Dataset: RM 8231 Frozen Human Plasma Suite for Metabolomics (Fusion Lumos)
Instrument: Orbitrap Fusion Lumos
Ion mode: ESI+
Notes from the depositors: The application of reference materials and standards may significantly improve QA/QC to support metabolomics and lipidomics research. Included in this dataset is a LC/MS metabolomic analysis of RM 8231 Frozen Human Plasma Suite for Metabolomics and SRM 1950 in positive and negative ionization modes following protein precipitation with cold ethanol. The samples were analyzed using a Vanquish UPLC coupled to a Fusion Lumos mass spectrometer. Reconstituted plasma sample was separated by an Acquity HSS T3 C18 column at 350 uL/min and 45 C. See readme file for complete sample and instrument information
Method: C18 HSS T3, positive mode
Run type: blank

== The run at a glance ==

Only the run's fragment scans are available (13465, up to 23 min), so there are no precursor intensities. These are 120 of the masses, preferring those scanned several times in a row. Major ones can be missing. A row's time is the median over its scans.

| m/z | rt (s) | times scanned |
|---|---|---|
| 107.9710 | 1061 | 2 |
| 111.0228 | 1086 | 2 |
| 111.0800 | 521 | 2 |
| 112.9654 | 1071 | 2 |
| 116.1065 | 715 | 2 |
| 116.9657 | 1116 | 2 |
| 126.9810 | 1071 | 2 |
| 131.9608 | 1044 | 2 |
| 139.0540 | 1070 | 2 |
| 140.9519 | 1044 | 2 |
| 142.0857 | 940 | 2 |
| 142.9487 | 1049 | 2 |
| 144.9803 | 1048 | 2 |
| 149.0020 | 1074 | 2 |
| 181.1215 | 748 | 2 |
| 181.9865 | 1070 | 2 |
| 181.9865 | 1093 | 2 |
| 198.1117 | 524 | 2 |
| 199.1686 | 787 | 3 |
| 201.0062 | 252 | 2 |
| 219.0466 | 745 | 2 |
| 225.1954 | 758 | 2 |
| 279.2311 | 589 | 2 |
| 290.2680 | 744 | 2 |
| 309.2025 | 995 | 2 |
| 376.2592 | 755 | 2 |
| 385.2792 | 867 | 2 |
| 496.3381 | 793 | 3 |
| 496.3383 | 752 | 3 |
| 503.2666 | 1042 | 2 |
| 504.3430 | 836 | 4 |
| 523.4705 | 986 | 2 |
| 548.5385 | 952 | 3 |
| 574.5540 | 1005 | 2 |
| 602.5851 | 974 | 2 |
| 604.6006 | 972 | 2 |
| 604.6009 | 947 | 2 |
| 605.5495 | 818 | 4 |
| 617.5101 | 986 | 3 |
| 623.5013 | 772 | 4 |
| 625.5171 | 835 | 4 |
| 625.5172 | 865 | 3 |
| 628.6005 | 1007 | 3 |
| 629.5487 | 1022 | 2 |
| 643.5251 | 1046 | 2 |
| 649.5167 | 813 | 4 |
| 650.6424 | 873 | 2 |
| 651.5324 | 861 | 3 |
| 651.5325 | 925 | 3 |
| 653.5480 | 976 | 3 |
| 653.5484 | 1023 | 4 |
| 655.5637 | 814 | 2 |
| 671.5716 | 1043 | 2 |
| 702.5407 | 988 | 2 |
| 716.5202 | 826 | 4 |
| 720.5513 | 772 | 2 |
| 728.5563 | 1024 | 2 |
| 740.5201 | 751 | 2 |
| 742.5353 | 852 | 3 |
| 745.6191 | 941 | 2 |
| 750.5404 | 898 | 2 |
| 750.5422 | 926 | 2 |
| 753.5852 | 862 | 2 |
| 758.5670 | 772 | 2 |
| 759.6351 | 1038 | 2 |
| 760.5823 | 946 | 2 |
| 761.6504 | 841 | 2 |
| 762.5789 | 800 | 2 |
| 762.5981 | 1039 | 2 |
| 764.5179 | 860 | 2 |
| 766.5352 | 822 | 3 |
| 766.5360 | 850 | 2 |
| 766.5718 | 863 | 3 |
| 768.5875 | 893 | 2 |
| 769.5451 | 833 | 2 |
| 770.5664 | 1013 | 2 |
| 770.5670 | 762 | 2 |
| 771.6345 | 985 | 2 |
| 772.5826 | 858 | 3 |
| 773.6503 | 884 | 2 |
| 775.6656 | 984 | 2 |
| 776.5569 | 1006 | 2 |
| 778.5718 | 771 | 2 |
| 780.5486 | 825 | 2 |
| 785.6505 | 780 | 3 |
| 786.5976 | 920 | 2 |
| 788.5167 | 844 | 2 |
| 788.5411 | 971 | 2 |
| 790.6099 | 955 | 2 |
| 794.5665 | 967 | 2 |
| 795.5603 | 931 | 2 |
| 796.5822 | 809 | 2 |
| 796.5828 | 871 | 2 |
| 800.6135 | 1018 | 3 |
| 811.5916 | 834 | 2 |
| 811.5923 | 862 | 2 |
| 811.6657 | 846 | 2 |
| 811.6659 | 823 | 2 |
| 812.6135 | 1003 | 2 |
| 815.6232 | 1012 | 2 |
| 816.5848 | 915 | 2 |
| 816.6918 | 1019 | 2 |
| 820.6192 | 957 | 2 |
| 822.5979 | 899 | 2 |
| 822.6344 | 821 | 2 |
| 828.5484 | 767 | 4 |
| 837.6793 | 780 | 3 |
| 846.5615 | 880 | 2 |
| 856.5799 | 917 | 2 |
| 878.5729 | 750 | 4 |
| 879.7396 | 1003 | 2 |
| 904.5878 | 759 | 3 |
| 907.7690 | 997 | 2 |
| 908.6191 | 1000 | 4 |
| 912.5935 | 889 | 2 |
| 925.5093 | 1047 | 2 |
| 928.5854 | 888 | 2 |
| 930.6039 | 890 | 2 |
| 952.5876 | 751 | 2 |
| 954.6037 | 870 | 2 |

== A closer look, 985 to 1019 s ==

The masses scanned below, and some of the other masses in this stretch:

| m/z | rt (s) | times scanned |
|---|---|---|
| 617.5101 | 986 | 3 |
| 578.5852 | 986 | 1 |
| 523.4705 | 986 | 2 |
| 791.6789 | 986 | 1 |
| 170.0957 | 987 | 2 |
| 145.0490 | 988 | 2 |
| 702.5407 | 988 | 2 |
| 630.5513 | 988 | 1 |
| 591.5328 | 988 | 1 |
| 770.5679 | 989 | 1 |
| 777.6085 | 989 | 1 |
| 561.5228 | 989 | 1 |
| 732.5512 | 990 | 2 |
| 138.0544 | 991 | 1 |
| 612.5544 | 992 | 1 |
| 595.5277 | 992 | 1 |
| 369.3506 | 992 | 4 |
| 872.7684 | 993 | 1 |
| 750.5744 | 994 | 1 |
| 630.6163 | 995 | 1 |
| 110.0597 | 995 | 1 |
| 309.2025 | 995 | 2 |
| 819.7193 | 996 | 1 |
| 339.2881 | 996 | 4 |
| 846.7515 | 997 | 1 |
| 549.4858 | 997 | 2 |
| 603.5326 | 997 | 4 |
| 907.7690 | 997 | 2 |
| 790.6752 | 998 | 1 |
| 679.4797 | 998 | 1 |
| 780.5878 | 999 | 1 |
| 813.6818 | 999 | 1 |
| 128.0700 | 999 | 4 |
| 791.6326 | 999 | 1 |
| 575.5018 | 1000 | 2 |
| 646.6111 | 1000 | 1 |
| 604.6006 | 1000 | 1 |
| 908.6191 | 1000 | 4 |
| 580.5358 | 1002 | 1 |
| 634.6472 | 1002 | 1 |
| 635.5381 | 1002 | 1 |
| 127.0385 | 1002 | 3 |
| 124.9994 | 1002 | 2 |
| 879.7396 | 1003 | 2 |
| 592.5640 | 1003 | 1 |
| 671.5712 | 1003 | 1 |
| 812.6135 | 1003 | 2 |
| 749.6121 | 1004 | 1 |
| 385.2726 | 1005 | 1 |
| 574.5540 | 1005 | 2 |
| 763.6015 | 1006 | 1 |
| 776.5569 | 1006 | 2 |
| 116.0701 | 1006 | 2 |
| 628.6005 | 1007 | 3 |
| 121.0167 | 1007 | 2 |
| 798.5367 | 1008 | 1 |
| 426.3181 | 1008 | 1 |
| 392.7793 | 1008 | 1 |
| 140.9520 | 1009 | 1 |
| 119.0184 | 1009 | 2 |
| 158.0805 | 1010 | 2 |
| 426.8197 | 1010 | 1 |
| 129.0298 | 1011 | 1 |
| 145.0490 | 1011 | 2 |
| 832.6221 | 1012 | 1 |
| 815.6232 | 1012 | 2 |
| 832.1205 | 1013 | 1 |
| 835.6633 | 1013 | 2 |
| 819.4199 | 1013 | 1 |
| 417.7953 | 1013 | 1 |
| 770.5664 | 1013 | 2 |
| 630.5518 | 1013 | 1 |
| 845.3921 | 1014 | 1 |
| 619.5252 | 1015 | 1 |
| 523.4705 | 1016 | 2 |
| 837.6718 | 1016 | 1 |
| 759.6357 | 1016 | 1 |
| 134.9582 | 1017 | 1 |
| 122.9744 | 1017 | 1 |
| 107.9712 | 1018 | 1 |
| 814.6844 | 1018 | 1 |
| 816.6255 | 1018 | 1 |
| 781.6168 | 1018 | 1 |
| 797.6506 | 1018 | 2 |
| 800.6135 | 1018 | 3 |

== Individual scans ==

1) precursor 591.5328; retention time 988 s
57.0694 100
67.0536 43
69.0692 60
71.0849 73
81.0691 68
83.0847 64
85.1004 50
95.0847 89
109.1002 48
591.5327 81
Ion formula C38H71O4+; adduct and structure open. (p = 1.00). Class: Glycerolipids.
Assigned peaks: m/z 591.5327 C38H71O4+ (precursor); m/z 109.1002 C8H13+; m/z 95.0847 C7H11+; m/z 85.1004 C6H13+; m/z 83.0847 C6H11+; m/z 81.0691 C6H9+; m/z 71.0849 C5H11+; m/z 69.0692 C5H9+; m/z 67.0536 C5H7+; m/z 57.0694 C4H9+

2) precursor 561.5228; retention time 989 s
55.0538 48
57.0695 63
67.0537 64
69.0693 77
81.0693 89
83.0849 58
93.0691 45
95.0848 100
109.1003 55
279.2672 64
Best ion formula, uncertain: C37H69O3+. (p = 0.70).
Assigned peaks: m/z 279.2672 C19H35O+; m/z 109.1003 C8H13+; m/z 95.0848 C7H11+; m/z 93.0691 C7H9+; m/z 83.0849 C6H11+; m/z 81.0693 C6H9+; m/z 69.0693 C5H9+; m/z 67.0537 C5H7+; m/z 57.0695 C4H9+; m/z 55.0538 C4H7+

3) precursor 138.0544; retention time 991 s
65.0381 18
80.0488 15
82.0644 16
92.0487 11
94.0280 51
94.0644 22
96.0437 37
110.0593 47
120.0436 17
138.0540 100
Ion formula C7H8NO2+; adduct and structure open. (p = 0.99).
Assigned peaks: m/z 138.0540 C7H8NO2+ (precursor); m/z 120.0436 C7H6NO+ (H2O lost); m/z 110.0593 C6H8NO+ (CO lost); m/z 96.0437 C5H6NO+ (C2H2O lost); m/z 94.0644 C6H8N+ (CO2 lost); m/z 94.0280 C5H4NO+ (C2H4O lost); m/z 92.0487 C6H6N+ (CH2O2 lost); m/z 82.0644 C5H8N+ (C2O2 lost); m/z 80.0488 C5H6N+ (C2H2O2 lost); m/z 65.0381 C5H5+ (C2H3NO2 lost)

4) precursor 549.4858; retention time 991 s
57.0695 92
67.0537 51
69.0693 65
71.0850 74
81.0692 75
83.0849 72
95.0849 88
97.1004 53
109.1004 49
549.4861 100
Ion formula C35H65O4+; adduct and structure open. (p = 1.00). Class: Glycerolipids.
Assigned peaks: m/z 549.4861 C35H65O4+ (precursor); m/z 109.1004 C8H13+; m/z 97.1004 C7H13+; m/z 95.0849 C7H11+; m/z 83.0849 C6H11+; m/z 81.0692 C6H9+; m/z 71.0850 C5H11+; m/z 69.0693 C5H9+; m/z 67.0537 C5H7+; m/z 57.0695 C4H9+

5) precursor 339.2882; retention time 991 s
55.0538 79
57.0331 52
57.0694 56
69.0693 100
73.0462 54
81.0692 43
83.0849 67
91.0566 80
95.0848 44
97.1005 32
C21H39O3+; most likely C21H40O4 as [M+H-H2O]+. No structure assigned. (p = 0.95). Class: Glycerolipids.
Assigned peaks: m/z 97.1005 C7H13+; m/z 95.0848 C7H11+; m/z 83.0849 C6H11+; m/z 81.0692 C6H9+; m/z 69.0693 C5H9+; m/z 57.0694 C4H9+; m/z 57.0331 C3H5O+; m/z 55.0538 C4H7+

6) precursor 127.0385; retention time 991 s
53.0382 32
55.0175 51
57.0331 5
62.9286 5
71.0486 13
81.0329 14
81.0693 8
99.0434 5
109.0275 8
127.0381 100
Ion formula C6H7O3+; adduct and structure open. (p = 0.99).
Assigned peaks: m/z 127.0381 C6H7O3+ (precursor); m/z 109.0275 C6H5O2+ (H2O lost); m/z 99.0434 C5H7O2+ (CO lost); m/z 81.0329 C5H5O+ (CH2O2 lost); m/z 71.0486 C4H7O+ (C2O2 lost); m/z 57.0331 C3H5O+ (C3H2O2 lost); m/z 55.0175 C3H3O+ (C3H4O2 lost); m/z 53.0382 C4H5+ (C2H2O3 lost)

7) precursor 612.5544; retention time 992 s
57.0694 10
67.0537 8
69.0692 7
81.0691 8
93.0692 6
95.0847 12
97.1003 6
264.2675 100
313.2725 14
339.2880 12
Ion formula C37H74NO5+; adduct and structure open. (p = 0.99).
Assigned peaks: m/z 339.2880 C21H39O3+; m/z 313.2725 C19H37O3+; m/z 264.2675 C18H34N+; m/z 97.1003 C7H13+; m/z 95.0847 C7H11+; m/z 93.0692 C7H9+; m/z 81.0691 C6H9+; m/z 69.0692 C5H9+; m/z 67.0537 C5H7+; m/z 57.0694 C4H9+

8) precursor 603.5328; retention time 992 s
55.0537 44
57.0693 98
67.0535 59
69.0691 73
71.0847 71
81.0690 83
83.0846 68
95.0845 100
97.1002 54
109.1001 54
Ion formula C39H71O4+; adduct and structure open. (p = 1.00). Class: Glycerolipids.
Assigned peaks: m/z 109.1001 C8H13+; m/z 97.1002 C7H13+; m/z 95.0845 C7H11+; m/z 83.0846 C6H11+; m/z 81.0690 C6H9+; m/z 71.0847 C5H11+; m/z 69.0691 C5H9+; m/z 67.0535 C5H7+; m/z 57.0693 C4H9+; m/z 55.0537 C4H7+

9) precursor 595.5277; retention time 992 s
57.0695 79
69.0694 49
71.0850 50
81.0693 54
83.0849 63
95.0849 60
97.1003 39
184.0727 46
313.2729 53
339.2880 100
Level 4: C37H70O5 | [M+H]+.
Assigned peaks: m/z 339.2880 C21H39O3+; m/z 97.1003 C7H13+; m/z 95.0849 C7H11+; m/z 83.0849 C6H11+; m/z 81.0693 C6H9+; m/z 71.0850 C5H11+; m/z 69.0694 C5H9+; m/z 57.0695 C4H9+

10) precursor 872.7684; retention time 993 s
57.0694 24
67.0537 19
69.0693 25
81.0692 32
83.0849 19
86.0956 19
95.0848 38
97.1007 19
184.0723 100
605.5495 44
Small ions: 97.1007 C7H13+, 95.0848 C7H11+, 86.0956 C5H12N+, 83.0849 C6H11+, 81.0692 C6H9+, 69.0693 C5H9+, 67.0537 C5H7+, 57.0694 C4H9+.

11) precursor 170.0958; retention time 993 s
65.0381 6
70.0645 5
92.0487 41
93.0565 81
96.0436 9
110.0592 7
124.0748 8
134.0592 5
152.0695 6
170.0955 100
Ion formula C12H12N+; adduct and structure open. A better scan would help confirm this. (p = 0.98).
Assigned peaks: m/z 170.0955 C12H12N+ (precursor); m/z 93.0565 C6H7N+•; m/z 92.0487 C6H6N+ (C6H6 lost); m/z 70.0645 C4H8N+; m/z 65.0381 C5H5+

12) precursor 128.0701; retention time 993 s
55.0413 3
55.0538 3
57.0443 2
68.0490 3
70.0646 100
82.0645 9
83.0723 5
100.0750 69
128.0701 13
Ion formula C6H10NO2+; adduct and structure open. (p = 0.99).
Assigned peaks: m/z 128.0701 C6H10NO2+ (precursor); m/z 100.0750 C5H10NO+ (CO lost); m/z 82.0645 C5H8N+ (CH2O2 lost); m/z 70.0646 C4H8N+ (C2H2O2 lost)

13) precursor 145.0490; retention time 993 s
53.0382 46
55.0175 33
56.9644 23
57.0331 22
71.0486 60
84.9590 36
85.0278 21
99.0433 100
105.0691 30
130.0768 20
Ion formula C6H9O4+; adduct and structure open. Possibly formed in the source. (p = 1.00).
Assigned peaks: m/z 99.0433 C5H7O2+ (CH2O2 lost); m/z 85.0278 C4H5O2+ (C2H4O2 lost); m/z 71.0486 C4H7O+ (C2H2O3 lost); m/z 57.0331 C3H5O+ (C3H4O3 lost); m/z 55.0175 C3H3O+ (C3H6O3 lost); m/z 53.0382 C4H5+ (C2H4O4 lost)

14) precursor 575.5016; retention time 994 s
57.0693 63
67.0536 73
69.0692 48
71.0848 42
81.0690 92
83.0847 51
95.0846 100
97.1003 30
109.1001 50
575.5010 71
C37H67O4+; most likely C37H68O5 as [M+H-H2O]+. No structure assigned. (p = 0.95). Class: Glycerolipids.
Assigned peaks: m/z 575.5010 C37H67O4+ (precursor); m/z 109.1001 C8H13+; m/z 97.1003 C7H13+; m/z 95.0846 C7H11+; m/z 83.0847 C6H11+; m/z 81.0690 C6H9+; m/z 71.0848 C5H11+; m/z 69.0692 C5H9+; m/z 67.0536 C5H7+; m/z 57.0693 C4H9+

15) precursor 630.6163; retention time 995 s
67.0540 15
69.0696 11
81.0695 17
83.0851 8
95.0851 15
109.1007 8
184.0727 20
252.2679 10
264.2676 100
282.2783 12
Fragments are those of a ceramide. Mass fits Cer 18:1;O2/24:1, C42H81NO3, as [M+H-H2O]+.
Assigned peaks: m/z 264.2676 C18H34N+; m/z 109.1007 C8H13+; m/z 95.0851 C7H11+; m/z 83.0851 C6H11+; m/z 81.0695 C6H9+; m/z 69.0696 C5H9+; m/z 67.0540 C5H7+

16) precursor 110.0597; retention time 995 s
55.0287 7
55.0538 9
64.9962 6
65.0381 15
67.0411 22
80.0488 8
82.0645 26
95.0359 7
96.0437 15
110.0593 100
Ion formula C6H8NO+; adduct and structure open. (p = 1.00).
Assigned peaks: m/z 110.0593 C6H8NO+ (precursor); m/z 96.0437 C5H6NO+ (CH2 lost); m/z 95.0359 C5H5NO+•; m/z 82.0645 C5H8N+ (CO lost); m/z 80.0488 C5H6N+ (CH2O lost); m/z 65.0381 C5H5+ (CH3NO lost); m/z 55.0538 C4H7+ (C2HNO lost)

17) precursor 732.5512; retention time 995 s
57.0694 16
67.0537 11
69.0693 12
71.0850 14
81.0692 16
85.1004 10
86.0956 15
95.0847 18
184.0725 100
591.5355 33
Ion formula C40H79NO8P+; adduct and structure open. (p = 1.00). Class: Glycerophospholipids.
Assigned peaks: m/z 184.0725 C5H15NO4P+; m/z 95.0847 C7H11+; m/z 86.0956 C5H12N+; m/z 85.1004 C6H13+; m/z 81.0692 C6H9+; m/z 71.0850 C5H11+; m/z 69.0693 C5H9+; m/z 67.0537 C5H7+; m/z 57.0694 C4H9+

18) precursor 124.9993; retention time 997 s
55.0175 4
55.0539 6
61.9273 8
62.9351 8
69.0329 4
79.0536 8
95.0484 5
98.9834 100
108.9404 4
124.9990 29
Ion formula C2H6O4P+; adduct and structure open. Possibly formed in the source. (p = 0.91).
Assigned peaks: m/z 124.9990 C2H6O4P+ (precursor); m/z 98.9834 H4O4P+ (C2H2 lost)

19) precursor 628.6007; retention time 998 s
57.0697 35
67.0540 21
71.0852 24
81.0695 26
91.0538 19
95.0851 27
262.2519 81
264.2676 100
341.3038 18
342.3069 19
Level 3: Cer 42:3;O2 | C42H79NO3 | [M+H-H2O]+.
Assigned peaks: m/z 264.2676 C18H34N+; m/z 262.2519 C18H32N+; m/z 95.0851 C7H11+; m/z 91.0538 C7H7+; m/z 81.0695 C6H9+; m/z 71.0852 C5H11+; m/z 67.0540 C5H7+; m/z 57.0697 C4H9+

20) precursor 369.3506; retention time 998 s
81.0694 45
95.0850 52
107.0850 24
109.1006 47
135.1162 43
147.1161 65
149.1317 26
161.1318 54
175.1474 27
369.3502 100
Ion formula C27H45+; adduct and structure open. (p = 1.00). Class: Steroids and steroid derivatives.
Assigned peaks: m/z 369.3502 C27H45+ (precursor); m/z 175.1474 C13H19+; m/z 161.1318 C12H17+; m/z 149.1317 C11H17+; m/z 147.1161 C11H15+; m/z 135.1162 C10H15+; m/z 109.1006 C8H13+; m/z 107.0850 C8H11+; m/z 95.0850 C7H11+; m/z 81.0694 C6H9+

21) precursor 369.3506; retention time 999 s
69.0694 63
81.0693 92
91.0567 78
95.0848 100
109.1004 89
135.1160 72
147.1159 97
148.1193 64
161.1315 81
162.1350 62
Ion formula C27H45+; adduct and structure open. (p = 1.00). Class: Steroids and steroid derivatives.
Assigned peaks: m/z 161.1315 C12H17+; m/z 147.1159 C11H15+; m/z 135.1160 C10H15+; m/z 109.1004 C8H13+; m/z 95.0848 C7H11+; m/z 81.0693 C6H9+; m/z 69.0694 C5H9+

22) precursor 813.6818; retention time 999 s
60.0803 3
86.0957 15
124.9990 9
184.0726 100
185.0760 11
SM 42:2;O2, C47H93N2O6P, [M+H]+; sphingomyelin by its class-specific fragments.
Assigned peaks: m/z 184.0726 C5H15NO4P+; m/z 124.9990 C2H6O4P+; m/z 86.0957 C5H12N+

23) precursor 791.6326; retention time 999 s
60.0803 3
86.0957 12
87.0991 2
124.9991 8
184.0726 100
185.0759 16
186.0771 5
Ion formula C44H89NO8P+; adduct and structure open. (p = 0.98) Class: Glycerophospholipids. What was isolated is the M+1 isotope of that ion.

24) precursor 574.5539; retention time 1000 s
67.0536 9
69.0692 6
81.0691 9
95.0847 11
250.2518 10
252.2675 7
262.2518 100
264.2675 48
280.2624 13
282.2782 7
Fragments are those of a ceramide. Mass fits Cer 38:2;O2, C38H73NO3, as [M+H-H2O]+.
Assigned peaks: m/z 280.2624 C18H34NO+; m/z 264.2675 C18H34N+; m/z 262.2518 C18H32N+; m/z 252.2675 C17H34N+; m/z 250.2518 C17H32N+; m/z 95.0847 C7H11+; m/z 81.0691 C6H9+; m/z 69.0692 C5H9+; m/z 67.0536 C5H7+

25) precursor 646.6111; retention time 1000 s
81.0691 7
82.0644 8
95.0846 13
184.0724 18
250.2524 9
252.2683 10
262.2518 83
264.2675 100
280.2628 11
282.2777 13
ceramide; Cer 42:3;O2; C42H79NO3; [M+H]+.
Assigned peaks: m/z 282.2777 C18H36NO+; m/z 264.2675 C18H34N+; m/z 262.2518 C18H32N+; m/z 95.0846 C7H11+; m/z 82.0644 C5H8N+; m/z 81.0691 C6H9+

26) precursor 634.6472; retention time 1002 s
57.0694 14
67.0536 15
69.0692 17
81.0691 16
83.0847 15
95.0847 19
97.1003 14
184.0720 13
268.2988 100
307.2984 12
Best ion formula, uncertain: C42H84NO2+. (p = 0.72).
Assigned peaks: m/z 307.2984 C21H39O+; m/z 268.2988 C18H38N+; m/z 97.1003 C7H13+; m/z 95.0847 C7H11+; m/z 83.0847 C6H11+; m/z 81.0691 C6H9+; m/z 69.0692 C5H9+; m/z 67.0536 C5H7+; m/z 57.0694 C4H9+

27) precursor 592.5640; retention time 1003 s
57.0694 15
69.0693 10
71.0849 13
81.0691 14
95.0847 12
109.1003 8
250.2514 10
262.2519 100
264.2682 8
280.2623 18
Tentatively the lipid Cer 38:2;O2 (C38H73NO3, [M+H]+). (p = 0.58).
Assigned peaks: m/z 280.2623 C18H34NO+; m/z 262.2519 C18H32N+; m/z 250.2514 C17H32N+; m/z 109.1003 C8H13+; m/z 95.0847 C7H11+; m/z 81.0691 C6H9+; m/z 71.0849 C5H11+; m/z 69.0693 C5H9+; m/z 57.0694 C4H9+

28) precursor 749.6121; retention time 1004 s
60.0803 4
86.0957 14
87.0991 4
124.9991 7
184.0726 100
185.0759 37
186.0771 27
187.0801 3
Small ions: 86.0957 C5H12N+. Candidate ion formulas, none certain: C41H86N2O7P+, score 0.10.

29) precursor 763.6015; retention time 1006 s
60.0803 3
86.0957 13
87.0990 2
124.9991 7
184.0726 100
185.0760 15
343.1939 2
Likely the lipid PC 34:0 (C42H84NO8P, [M+H]+). What was isolated is the M+1 isotope of that ion. (p = 0.85)

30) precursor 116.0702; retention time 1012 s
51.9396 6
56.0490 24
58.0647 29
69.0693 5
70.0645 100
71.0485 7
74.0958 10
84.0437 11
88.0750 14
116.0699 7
[M+H]+ of C5H9NO2; best candidate, uncertain: Proline, O=C(O)C1CCCN1. (p = 0.68). Class: Carboxylic acids and derivatives.
Candidates for C5H9NO2 [M+H]+, with the chance of each: Proline, O=C(O)C1CCCN1, p=0.68; not listed, p=0.32
Assigned peaks: m/z 116.0699 C5H10NO2+ (precursor); m/z 88.0750 C4H10NO+ (CO lost); m/z 84.0437 C4H6NO+ (CH4O lost); m/z 71.0485 C4H7O+ (CH3NO lost); m/z 70.0645 C4H8N+ (CH2O2 lost); m/z 58.0647 C3H8N+ (C2H2O2 lost); m/z 56.0490 C3H6N+ (C2H4O2 lost)

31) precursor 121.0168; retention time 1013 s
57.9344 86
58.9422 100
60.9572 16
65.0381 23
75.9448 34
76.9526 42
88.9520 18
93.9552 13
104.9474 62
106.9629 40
Reads as inorganic or metal-containing ion. (p = 0.80)

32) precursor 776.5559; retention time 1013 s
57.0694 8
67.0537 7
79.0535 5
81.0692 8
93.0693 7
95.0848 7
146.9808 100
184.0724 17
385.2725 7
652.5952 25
Best ion formula, uncertain: C45H79NO7P+.

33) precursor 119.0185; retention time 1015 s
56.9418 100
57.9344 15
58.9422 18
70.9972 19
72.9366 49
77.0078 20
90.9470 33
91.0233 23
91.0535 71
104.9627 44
Reads as inorganic or metal-containing ion. A better scan would help confirm this. (p = 0.78)

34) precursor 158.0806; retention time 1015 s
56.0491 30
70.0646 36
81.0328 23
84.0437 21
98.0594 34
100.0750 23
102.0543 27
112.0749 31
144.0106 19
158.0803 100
C7H12NO3+; most likely C7H11NO3 as [M+H]+. No structure assigned. (p = 0.72).
Assigned peaks: m/z 158.0803 C7H12NO3+ (precursor); m/z 112.0749 C6H10NO+ (CH2O2 lost); m/z 102.0543 C4H8NO2+ (C3H4O lost); m/z 100.0750 C5H10NO+ (C2H2O2 lost); m/z 98.0594 C5H8NO+ (C2H4O2 lost); m/z 84.0437 C4H6NO+ (C3H6O2 lost); m/z 81.0328 C5H5O+ (C2H7NO2 lost); m/z 70.0646 C4H8N+ (C3H4O3 lost); m/z 56.0491 C3H6N+

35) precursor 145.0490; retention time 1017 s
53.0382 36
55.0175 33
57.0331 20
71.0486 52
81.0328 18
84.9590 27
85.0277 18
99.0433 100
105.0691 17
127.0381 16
Ion formula C6H9O4+; adduct and structure open. Possibly formed in the source. (p = 1.00).
Assigned peaks: m/z 127.0381 C6H7O3+ (H2O lost); m/z 99.0433 C5H7O2+ (CH2O2 lost); m/z 85.0277 C4H5O2+ (C2H4O2 lost); m/z 81.0328 C5H5O+ (CH2O2 + H2O lost); m/z 71.0486 C4H7O+ (C2H2O3 lost); m/z 57.0331 C3H5O+ (C3H4O3 lost); m/z 55.0175 C3H3O+ (C3H6O3 lost); m/z 53.0382 C4H5+ (C2H4O4 lost)

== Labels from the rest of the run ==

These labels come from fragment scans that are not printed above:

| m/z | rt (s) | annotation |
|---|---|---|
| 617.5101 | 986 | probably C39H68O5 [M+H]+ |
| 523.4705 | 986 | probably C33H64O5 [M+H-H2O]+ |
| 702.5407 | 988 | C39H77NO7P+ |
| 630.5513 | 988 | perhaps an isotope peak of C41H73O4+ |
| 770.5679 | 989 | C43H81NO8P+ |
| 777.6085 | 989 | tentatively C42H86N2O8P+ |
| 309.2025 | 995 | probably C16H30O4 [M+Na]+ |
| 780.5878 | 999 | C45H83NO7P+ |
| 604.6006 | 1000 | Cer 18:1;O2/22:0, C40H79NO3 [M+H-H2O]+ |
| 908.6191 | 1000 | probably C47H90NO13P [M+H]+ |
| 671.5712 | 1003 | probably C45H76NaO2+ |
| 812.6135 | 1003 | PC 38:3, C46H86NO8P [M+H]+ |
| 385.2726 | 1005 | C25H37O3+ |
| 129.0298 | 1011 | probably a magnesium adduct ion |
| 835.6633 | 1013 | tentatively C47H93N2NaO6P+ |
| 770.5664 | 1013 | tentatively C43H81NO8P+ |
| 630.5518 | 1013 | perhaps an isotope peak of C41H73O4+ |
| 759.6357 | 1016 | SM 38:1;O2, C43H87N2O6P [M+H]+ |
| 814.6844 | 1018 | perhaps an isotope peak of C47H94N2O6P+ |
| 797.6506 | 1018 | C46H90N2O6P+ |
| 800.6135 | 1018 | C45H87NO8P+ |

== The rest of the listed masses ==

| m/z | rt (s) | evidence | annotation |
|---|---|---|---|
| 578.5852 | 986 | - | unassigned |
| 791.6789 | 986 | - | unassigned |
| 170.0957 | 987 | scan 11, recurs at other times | probably C12H12N+ (perhaps background, or a peak's tail) |
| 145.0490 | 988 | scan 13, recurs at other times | C6H9O4+ (perhaps background, or a peak's tail) |
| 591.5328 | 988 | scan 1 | C38H71O4+ |
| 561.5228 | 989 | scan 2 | tentatively C37H69O3+ |
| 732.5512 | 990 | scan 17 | C40H79NO8P+ |
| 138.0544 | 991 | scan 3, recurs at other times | C7H8NO2+ (perhaps background, or a peak's tail) |
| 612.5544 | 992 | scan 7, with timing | probably [M+NH4]+ of the molecule that gives 595.5277 (C37H70O5) |
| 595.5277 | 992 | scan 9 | probably C37H70O5 [M+H]+ |
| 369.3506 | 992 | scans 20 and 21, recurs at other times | C27H45+ (perhaps background, or a peak's tail) |
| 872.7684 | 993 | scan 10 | unassigned |
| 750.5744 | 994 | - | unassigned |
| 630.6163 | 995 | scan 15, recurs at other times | Cer 18:1;O2/24:1, C42H81NO3 [M+H-H2O]+ (perhaps background, or a peak's tail) |
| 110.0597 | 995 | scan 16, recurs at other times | C6H8NO+ (perhaps background, or a peak's tail) |
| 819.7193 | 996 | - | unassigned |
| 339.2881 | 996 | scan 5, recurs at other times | probably C21H40O4 [M+H-H2O]+ (perhaps background, or a peak's tail) |
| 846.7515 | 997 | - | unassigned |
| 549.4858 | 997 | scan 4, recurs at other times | C35H65O4+ (perhaps background, or a peak's tail) |
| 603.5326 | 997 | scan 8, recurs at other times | C39H71O4+ (perhaps background, or a peak's tail) |
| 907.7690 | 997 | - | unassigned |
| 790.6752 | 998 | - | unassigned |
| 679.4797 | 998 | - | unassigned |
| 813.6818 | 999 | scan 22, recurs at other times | SM 42:2;O2, C47H93N2O6P [M+H]+ (perhaps background, or a peak's tail) |
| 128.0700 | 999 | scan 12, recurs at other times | C6H10NO2+ (perhaps background, or a peak's tail) |
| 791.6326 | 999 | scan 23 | perhaps an isotope peak of C44H89NO8P+ |
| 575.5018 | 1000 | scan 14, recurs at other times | probably C37H68O5 [M+H-H2O]+ (perhaps background, or a peak's tail) |
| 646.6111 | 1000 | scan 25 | Cer 42:3;O2, C42H79NO3 [M+H]+ |
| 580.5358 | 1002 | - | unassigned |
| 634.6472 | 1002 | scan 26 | tentatively C42H84NO2+ |
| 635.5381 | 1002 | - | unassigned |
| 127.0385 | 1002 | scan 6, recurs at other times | C6H7O3+ (perhaps background, or a peak's tail) |
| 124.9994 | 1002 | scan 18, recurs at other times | probably C2H6O4P+ (perhaps background, or a peak's tail) |
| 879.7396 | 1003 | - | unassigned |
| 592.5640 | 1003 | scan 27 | tentatively Cer 38:2;O2, C38H73NO3 [M+H]+ |
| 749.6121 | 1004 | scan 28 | unassigned |
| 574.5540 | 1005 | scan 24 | Cer 38:2;O2, C38H73NO3 [M+H-H2O]+ |
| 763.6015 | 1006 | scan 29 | perhaps an isotope peak of C42H85NO8P+ |
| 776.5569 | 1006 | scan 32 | tentatively C45H79NO7P+ |
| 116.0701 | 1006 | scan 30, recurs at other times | tentatively Proline, C5H9NO2 [M+H]+ (perhaps background, or a peak's tail) |
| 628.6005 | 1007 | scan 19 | Cer 42:3;O2, C42H79NO3 [M+H-H2O]+ |
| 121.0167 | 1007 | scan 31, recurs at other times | probably an inorganic or metal-containing ion (perhaps background, or a peak's tail) |
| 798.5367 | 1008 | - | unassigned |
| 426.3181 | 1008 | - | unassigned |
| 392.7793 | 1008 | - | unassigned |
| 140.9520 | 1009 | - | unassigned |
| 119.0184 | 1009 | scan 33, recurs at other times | probably an inorganic or metal-containing ion (perhaps background, or a peak's tail) |
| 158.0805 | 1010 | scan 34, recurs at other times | probably C7H11NO3 [M+H]+ (perhaps background, or a peak's tail) |
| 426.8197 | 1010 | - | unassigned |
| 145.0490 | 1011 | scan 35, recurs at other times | C6H9O4+ (perhaps background, or a peak's tail) |
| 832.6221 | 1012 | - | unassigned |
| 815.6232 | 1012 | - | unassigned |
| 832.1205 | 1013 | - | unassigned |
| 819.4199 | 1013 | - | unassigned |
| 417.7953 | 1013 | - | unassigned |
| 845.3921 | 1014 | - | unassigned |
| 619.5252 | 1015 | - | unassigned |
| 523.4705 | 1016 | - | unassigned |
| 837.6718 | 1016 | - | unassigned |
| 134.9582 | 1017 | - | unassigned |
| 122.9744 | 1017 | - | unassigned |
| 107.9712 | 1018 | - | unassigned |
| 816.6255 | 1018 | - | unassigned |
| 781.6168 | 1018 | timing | probably [M+Na]+ of the molecule that gives 759.6357 (SM 38:1;O2) |

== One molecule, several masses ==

- At 992 s, 2 masses probably come from one molecule, C37H70O5: 595.5277 [M+H]+ and 612.5544 [M+NH4]+.
- At 1016 s, 2 masses probably come from one molecule, SM 38:1;O2 (C43H87N2O6P): 759.6357 [M+H]+ and 781.6168 [M+Na]+.